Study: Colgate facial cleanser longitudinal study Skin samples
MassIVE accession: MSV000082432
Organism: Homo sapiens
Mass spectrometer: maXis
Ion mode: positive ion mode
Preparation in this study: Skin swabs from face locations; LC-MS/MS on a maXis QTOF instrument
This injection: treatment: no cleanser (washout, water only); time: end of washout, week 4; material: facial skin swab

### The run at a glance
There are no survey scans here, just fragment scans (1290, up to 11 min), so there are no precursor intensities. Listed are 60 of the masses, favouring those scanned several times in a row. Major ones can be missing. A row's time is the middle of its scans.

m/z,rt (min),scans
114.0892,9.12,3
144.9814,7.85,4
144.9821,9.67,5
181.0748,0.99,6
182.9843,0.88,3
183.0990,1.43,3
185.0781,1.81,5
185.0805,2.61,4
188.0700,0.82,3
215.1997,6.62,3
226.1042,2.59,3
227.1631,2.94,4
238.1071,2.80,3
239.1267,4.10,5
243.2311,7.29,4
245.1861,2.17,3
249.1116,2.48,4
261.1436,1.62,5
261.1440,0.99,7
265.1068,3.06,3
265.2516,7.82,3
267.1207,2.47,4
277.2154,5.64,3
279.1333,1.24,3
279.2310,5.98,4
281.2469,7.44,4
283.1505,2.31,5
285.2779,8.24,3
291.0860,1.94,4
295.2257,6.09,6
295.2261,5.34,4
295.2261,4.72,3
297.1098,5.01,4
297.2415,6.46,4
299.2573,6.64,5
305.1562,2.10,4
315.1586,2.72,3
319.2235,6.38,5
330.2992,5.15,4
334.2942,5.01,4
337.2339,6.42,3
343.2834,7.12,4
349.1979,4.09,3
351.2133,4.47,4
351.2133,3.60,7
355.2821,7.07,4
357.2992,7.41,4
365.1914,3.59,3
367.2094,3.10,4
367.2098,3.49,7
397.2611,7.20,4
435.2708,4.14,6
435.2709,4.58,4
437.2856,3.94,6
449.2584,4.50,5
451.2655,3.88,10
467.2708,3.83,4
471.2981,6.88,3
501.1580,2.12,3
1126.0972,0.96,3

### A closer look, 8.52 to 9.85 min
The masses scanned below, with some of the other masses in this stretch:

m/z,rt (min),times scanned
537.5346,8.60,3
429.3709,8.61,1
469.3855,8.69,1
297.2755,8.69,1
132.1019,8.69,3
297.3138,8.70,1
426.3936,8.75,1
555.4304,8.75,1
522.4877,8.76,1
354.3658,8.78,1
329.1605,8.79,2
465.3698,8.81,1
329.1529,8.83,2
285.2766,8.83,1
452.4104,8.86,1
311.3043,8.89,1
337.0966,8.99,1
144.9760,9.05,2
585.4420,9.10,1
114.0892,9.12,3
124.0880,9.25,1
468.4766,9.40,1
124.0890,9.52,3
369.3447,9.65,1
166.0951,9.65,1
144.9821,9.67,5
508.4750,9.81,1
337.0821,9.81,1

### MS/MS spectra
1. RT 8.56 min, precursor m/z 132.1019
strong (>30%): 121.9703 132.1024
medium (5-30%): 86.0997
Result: Ion formula probably C6H14NO2+. A better scan would help confirm this.

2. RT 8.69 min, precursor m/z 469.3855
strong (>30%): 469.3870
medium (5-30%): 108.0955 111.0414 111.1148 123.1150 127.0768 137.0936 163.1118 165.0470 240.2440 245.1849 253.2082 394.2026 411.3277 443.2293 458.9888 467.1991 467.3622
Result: Ion formula probably C26H54NaO5+. Another ion of the same compound would help confirm this.

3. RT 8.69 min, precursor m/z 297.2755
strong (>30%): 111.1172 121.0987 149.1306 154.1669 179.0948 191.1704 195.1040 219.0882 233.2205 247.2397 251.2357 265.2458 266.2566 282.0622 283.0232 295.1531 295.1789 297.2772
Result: The ion is C19H37O2+. A better scan would help confirm this. Much of the strong signal is not assigned to this ion.

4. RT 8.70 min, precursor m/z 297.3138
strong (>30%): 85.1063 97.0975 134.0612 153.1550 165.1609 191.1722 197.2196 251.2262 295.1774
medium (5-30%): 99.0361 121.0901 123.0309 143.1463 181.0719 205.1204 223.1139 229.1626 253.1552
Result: The ion is C20H41O+. A better scan would help confirm this. Much of the strong signal is not assigned to this ion.

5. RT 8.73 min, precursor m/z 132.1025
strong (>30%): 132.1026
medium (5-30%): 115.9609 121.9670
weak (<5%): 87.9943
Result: Ion formula probably C6H14NO2+. A better scan would help confirm this.

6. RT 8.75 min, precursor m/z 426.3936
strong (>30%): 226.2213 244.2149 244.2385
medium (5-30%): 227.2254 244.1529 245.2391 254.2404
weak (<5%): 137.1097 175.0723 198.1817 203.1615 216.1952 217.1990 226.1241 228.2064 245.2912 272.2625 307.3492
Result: Ion formula probably C26H52NO3+. Much of the strong signal is not assigned to this ion.

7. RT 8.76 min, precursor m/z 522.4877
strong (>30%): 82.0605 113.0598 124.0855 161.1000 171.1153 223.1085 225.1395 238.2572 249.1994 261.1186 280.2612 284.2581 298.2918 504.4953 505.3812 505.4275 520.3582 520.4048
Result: The ion is C33H64NO3+. A better scan would help confirm this. Much of the strong signal is not assigned to this ion.

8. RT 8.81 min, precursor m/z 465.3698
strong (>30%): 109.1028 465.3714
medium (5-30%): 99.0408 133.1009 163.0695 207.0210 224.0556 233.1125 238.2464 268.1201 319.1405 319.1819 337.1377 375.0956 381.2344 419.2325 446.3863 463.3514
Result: The ion is C30H50NaO2+. Another ion of the same compound would help confirm this. Much of the strong signal is not assigned to this ion.

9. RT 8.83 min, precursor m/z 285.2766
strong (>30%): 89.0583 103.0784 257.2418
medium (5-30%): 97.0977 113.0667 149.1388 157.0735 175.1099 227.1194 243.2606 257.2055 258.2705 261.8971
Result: Ion formula probably C18H37O2+. Much of the strong signal is not assigned to this ion.

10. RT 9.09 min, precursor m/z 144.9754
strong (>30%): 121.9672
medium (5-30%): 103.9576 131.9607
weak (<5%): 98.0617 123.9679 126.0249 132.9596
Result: Reads as inorganic or metal-containing ion.

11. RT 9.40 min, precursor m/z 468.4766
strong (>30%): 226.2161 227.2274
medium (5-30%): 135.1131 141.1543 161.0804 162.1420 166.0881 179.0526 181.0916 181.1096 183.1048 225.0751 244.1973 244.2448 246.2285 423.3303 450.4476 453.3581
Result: Ion formula probably C30H62NO2+. Much of the strong signal is not assigned to this ion.

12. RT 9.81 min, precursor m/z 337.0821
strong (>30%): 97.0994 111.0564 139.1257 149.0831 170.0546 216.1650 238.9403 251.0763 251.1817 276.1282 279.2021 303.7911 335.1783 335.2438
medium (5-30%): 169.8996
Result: Small ions: 170.0546 C6H8N3O3+, 111.0564 C5H7N2O+.

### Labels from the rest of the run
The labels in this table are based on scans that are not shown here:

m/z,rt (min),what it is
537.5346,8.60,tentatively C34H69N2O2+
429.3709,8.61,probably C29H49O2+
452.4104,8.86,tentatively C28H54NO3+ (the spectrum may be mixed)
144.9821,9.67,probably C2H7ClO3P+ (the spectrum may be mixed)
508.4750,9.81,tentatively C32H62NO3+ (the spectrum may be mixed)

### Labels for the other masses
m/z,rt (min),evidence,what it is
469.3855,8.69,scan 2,tentatively C26H54NaO5+
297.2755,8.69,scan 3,probably C19H37O2+ (the spectrum may be mixed)
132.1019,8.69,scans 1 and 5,tentatively C6H14NO2+
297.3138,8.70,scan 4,probably C20H41O+ (the spectrum may be mixed)
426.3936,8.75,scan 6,tentatively C26H52NO3+ (the spectrum may be mixed)
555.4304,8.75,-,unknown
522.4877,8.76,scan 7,probably C33H64NO3+ (the spectrum may be mixed)
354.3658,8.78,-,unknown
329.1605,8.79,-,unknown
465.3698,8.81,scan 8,probably C30H50NaO2+ (the spectrum may be mixed)
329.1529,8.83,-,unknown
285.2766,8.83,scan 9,tentatively C18H37O2+ (the spectrum may be mixed)
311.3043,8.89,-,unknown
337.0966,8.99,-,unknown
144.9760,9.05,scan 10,probably an inorganic or metal-containing ion
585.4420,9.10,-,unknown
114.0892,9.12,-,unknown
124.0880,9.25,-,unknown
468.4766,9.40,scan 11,tentatively C30H62NO2+ (the spectrum may be mixed)
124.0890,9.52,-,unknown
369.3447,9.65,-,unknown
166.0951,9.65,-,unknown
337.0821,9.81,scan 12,unknown